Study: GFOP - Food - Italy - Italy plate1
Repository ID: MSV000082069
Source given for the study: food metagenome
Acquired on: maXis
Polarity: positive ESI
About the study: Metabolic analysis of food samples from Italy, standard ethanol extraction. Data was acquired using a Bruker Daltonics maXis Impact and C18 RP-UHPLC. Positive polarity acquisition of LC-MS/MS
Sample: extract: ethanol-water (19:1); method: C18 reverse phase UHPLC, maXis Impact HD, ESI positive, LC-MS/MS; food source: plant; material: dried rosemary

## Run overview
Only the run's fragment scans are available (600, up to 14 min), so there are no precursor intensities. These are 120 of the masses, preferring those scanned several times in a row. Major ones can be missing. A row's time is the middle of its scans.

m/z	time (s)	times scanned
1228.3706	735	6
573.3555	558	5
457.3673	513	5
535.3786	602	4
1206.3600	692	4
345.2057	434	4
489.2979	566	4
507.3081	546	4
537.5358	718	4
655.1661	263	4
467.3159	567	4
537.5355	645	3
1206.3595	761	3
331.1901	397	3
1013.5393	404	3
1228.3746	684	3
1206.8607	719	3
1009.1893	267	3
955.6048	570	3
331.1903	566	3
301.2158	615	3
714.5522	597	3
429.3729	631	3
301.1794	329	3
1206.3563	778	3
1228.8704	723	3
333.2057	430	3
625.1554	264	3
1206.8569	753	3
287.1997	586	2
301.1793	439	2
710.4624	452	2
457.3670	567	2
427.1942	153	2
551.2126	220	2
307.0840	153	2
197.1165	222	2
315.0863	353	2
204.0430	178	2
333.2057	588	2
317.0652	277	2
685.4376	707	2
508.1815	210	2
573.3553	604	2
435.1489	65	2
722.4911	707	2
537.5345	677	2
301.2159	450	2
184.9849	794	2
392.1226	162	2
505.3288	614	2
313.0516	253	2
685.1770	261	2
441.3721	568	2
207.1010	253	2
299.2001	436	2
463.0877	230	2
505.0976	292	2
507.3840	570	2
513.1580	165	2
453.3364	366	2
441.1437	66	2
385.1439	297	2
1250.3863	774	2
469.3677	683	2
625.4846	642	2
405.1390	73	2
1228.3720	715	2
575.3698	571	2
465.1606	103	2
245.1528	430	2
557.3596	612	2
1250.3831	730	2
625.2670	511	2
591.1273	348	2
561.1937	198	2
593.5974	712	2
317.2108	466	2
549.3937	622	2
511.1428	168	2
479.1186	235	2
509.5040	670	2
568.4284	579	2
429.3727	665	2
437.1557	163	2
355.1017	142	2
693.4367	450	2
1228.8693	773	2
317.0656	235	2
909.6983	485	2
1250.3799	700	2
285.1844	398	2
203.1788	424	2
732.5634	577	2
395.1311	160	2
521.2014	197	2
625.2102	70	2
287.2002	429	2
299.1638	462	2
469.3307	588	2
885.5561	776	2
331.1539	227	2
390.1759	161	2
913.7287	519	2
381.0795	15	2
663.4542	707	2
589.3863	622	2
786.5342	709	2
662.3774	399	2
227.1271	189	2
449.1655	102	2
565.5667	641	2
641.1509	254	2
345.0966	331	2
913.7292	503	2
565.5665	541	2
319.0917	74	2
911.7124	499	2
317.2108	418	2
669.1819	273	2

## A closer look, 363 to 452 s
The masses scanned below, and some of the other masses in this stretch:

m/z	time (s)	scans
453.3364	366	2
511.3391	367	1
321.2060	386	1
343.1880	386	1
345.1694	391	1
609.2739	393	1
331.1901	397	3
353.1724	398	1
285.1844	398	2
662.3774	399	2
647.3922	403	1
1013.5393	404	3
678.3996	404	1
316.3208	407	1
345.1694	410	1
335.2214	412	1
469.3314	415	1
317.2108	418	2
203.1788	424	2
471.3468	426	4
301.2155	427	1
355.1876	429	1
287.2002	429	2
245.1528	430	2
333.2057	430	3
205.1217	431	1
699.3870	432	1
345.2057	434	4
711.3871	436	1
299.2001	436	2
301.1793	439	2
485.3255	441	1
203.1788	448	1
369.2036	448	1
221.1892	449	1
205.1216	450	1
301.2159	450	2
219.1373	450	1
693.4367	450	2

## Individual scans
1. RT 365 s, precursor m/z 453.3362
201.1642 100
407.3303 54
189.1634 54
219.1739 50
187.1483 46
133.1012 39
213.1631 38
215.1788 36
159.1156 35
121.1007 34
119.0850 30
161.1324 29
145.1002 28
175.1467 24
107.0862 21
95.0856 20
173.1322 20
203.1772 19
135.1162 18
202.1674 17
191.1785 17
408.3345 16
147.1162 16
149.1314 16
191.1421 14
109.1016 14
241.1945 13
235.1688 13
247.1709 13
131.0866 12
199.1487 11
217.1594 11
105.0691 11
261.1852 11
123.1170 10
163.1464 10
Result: The ion is C30H45O3+. Estimated probability 1.00. Class: Prenol lipids.

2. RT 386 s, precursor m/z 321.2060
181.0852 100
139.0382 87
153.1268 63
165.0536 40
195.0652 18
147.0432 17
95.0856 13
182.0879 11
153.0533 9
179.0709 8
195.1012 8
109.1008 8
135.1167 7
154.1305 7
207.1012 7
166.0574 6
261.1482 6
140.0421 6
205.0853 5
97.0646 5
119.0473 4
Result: Likely formula C19H28O4 ([M+H]+, ion C19H29O4+). Estimated probability 0.94.

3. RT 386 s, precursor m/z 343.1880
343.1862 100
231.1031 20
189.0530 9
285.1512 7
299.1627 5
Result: Comes out with scan 2, and together they fit one molecule, C19H28O4, as [M+H]+ there and [M+Na]+ here. So this ion is probably C19H28NaO4+.

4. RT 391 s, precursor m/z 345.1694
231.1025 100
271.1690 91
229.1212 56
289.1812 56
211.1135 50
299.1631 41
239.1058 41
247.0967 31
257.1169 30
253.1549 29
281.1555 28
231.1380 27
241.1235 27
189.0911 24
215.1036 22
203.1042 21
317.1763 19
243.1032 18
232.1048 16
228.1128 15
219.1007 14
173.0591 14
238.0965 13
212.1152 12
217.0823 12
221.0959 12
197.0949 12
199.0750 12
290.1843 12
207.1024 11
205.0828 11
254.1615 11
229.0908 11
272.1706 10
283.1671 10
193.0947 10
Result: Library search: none. Formula: undetermined. Neutral losses: CH2O2 to 299.1631, C2H2O3 to 271.1690.

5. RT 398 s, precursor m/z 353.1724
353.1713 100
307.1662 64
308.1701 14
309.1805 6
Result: Likely formula C20H26O4 ([M+Na]+, ion C20H26NaO4+). Estimated probability 0.79.

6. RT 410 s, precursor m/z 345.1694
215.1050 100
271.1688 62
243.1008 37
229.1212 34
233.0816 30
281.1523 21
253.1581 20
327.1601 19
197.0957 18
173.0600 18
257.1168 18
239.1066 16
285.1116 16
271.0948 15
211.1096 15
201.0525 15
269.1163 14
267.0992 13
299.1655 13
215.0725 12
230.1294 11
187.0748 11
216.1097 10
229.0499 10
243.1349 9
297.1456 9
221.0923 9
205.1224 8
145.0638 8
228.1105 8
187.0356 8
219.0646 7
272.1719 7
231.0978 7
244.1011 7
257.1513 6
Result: Likely formula C20H24O5 ([M+H]+, ion C20H25O5+). Estimated probability 0.86.
Possible structures for C20H24O5 [M+H]+ (probability): Galdosol, CC(C)c1cc2c(c(O)c1O)C13CCCC(C)(C)C1C(OC3=O)C2=O 0.40; Coleon-U-quinone, CC(C)C1=C(O)C2=C(C(=O)C1=O)C1(C)CCCC(C)(C)C1=C(O)C2=O 0.05; something else 0.55

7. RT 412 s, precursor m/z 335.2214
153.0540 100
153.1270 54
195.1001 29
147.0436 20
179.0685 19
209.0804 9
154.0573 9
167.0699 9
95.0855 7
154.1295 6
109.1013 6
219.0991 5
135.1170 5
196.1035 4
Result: Likely formula C20H30O4 ([M+H]+, ion C20H31O4+). Estimated probability 0.82.

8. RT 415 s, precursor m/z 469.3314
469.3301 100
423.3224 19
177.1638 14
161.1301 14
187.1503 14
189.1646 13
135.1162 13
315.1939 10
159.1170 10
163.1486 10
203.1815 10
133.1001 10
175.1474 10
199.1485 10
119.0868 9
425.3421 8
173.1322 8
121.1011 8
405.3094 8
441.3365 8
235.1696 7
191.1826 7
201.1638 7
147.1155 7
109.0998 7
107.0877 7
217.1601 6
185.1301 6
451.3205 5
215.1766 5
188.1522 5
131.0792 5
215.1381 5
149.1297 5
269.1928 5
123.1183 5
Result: The ion is C30H45O4+. Estimated probability 1.00. Class: Prenol lipids.

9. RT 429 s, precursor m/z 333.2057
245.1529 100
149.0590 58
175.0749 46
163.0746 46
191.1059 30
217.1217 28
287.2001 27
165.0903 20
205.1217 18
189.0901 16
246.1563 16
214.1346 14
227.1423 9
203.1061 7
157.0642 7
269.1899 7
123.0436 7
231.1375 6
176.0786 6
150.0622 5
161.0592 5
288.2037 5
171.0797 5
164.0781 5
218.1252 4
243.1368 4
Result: [M+H]+ of C20H28O4; probably Carnosic acid, CC(C)c1cc2c(c(O)c1O)C1(C(=O)O)CCCC(C)(C)C1CC2 or a near isomer. Estimated probability 0.84. Class: Prenol lipids.
Possible structures for C20H28O4 [M+H]+ (probability): Carnosic acid, CC(C)c1cc2c(c(O)c1O)C1(C(=O)O)CCCC(C)(C)C1CC2 0.31; CC(C)c1cc(O)c2c(c1O)CCC1C(C)(C)CCCC21C(=O)O 0.09; CC(C)c1cc2c(c(O)c1O)C1(OC=O)CCCC(C)(C)C1CC2 0.09; something else 0.51

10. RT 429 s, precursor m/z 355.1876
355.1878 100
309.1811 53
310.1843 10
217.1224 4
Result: Appears at about the same time as scan 9, and together they fit one molecule, C20H28O4, as [M+H]+ there and [M+Na]+ here. So this ion is probably C20H28NaO4+.
Possible structures for C20H28O4 [M+Na]+ (probability): Marrubiin, CC1CC2OC(=O)C3(C)CCCC(C)(C23)C1(O)CCc1ccoc1 0.24; something else 0.76

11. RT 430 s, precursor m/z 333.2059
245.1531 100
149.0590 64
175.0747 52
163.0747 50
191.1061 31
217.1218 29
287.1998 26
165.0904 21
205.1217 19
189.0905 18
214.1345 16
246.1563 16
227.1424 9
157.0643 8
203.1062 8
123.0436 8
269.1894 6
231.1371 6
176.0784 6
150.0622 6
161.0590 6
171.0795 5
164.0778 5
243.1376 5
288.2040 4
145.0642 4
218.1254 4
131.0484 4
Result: [M+H]+ of C20H28O4; probably Carnosic acid, CC(C)c1cc2c(c(O)c1O)C1(C(=O)O)CCCC(C)(C)C1CC2 or a near isomer. Estimated probability 0.84. Class: Prenol lipids.
Possible structures for C20H28O4 [M+H]+ (probability): Carnosic acid, CC(C)c1cc2c(c(O)c1O)C1(C(=O)O)CCCC(C)(C)C1CC2 0.31; CC(C)c1cc(O)c2c(c1O)CCC1C(C)(C)CCCC21C(=O)O 0.09; CC(C)c1cc2c(c(O)c1O)C1(OC=O)CCCC(C)(C)C1CC2 0.09; something else 0.51

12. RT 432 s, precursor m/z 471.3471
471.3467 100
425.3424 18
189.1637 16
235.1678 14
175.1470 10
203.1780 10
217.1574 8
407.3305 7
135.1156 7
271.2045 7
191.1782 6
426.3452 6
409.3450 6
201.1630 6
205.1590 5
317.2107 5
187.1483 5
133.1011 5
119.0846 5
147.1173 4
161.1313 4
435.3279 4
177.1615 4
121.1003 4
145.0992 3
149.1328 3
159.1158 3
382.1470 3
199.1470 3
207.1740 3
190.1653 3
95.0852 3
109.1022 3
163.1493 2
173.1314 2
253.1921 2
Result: [M+H]+ of C30H46O4, probably enoxolone, CC1(C(=O)O)CCC2(C)CCC3(C)C(=CC(=O)C4C5(C)CCC(O)C(C)(C)C5CCC43C)C2C1. Estimated probability 0.86. Class: Prenol lipids.
Possible structures for C30H46O4 [M+H]+ (probability): enoxolone, CC1(C(=O)O)CCC2(C)CCC3(C)C(=CC(=O)C4C5(C)CCC(O)C(C)(C)C5CCC43C)C2C1 0.86; something else 0.14

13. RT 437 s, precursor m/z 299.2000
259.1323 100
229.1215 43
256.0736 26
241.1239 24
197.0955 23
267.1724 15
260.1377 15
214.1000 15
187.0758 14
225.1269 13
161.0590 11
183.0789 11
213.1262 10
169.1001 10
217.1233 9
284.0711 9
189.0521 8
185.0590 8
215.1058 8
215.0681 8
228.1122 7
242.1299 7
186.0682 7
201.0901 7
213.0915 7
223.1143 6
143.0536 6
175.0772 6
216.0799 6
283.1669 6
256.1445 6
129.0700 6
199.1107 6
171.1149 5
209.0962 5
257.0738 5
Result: The ion is C20H27O2+.

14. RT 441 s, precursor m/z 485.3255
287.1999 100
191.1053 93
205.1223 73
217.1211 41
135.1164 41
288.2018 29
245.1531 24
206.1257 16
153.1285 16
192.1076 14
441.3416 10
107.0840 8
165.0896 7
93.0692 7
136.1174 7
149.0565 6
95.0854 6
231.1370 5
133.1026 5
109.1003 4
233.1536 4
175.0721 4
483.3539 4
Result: Best ion formula, uncertain: C30H45O5+. Estimated probability 0.90.

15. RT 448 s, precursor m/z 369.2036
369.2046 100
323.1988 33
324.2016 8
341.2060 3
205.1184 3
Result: Best ion formula, uncertain: C21H30NaO4+.

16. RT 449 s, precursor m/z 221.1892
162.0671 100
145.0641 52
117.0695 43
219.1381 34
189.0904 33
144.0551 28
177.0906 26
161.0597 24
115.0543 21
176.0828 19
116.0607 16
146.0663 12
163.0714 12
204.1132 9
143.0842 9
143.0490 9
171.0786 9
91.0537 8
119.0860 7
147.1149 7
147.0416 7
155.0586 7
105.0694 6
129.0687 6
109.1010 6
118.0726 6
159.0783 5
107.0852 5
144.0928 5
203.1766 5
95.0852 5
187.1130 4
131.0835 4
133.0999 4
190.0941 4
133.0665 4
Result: Best ion formula, uncertain: C15H25O+. Some main peaks are unassigned, so the spectrum may be mixed.

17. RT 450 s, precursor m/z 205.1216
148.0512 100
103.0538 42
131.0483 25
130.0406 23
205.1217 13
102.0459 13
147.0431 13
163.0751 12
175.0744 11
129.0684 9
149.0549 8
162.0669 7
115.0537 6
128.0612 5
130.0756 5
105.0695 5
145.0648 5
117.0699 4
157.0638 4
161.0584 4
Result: The ion is C13H17O2+. Estimated probability 0.99.

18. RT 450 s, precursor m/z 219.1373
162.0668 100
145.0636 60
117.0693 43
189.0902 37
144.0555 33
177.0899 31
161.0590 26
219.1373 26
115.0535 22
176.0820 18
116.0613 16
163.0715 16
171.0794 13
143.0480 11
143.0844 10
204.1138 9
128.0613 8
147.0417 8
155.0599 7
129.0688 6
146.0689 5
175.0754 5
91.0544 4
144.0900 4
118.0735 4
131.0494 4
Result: The ion is C14H19O2+. Estimated probability 0.99.

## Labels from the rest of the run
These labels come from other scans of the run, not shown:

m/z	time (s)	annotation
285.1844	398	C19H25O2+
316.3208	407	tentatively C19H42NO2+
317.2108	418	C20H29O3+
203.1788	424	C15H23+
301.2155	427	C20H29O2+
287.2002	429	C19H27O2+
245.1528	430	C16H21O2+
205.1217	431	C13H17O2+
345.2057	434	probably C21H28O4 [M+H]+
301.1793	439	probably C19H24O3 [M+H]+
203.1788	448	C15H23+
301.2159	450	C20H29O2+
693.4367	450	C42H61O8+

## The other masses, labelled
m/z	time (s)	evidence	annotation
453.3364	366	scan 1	C30H45O3+
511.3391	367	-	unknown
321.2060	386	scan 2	probably C19H28O4 [M+H]+
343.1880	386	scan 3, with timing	probably [M+Na]+ of the molecule that gives 321.2060 (C19H28O4)
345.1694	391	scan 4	unknown
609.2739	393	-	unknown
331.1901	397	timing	probably [M+H]+ of the molecule that gives 353.1724 (C20H26O4)
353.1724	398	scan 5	probably C20H26O4 [M+Na]+
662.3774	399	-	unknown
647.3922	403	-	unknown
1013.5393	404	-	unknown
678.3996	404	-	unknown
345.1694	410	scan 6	probably C20H24O5 [M+H]+
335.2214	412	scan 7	probably C20H30O4 [M+H]+
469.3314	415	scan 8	C30H45O4+
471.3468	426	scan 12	likely enoxolone, C30H46O4 [M+H]+
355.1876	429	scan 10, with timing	probably [M+Na]+ of the molecule that gives 333.2057 (likely Carnosic acid or an isomer)
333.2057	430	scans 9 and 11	likely Carnosic acid or an isomer, C20H28O4 [M+H]+
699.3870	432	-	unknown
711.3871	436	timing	probably [2M+Na]+ of the molecule that gives 345.2057 (C21H28O4)
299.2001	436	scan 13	probably C20H27O2+
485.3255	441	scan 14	tentatively C30H45O5+
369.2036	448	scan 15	tentatively C21H30NaO4+
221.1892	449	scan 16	tentatively C15H25O+ (the spectrum may be mixed)
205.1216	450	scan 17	C13H17O2+
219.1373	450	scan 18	C14H19O2+

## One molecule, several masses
- At 386 s, 2 masses probably come from one molecule, C19H28O4: 321.2060 [M+H]+ and 343.1880 [M+Na]+.
- At 398 s, 2 masses probably come from one molecule, C20H26O4: 353.1724 [M+Na]+ and 331.1901 [M+H]+.
- At 430 s, 2 masses probably come from one molecule, likely Carnosic acid or an isomer (C20H28O4): 333.2057 [M+H]+ and 355.1876 [M+Na]+.
- At 434 s, 2 masses probably come from one molecule, C21H28O4: 345.2057 [M+H]+ and 711.3871 [2M+Na]+.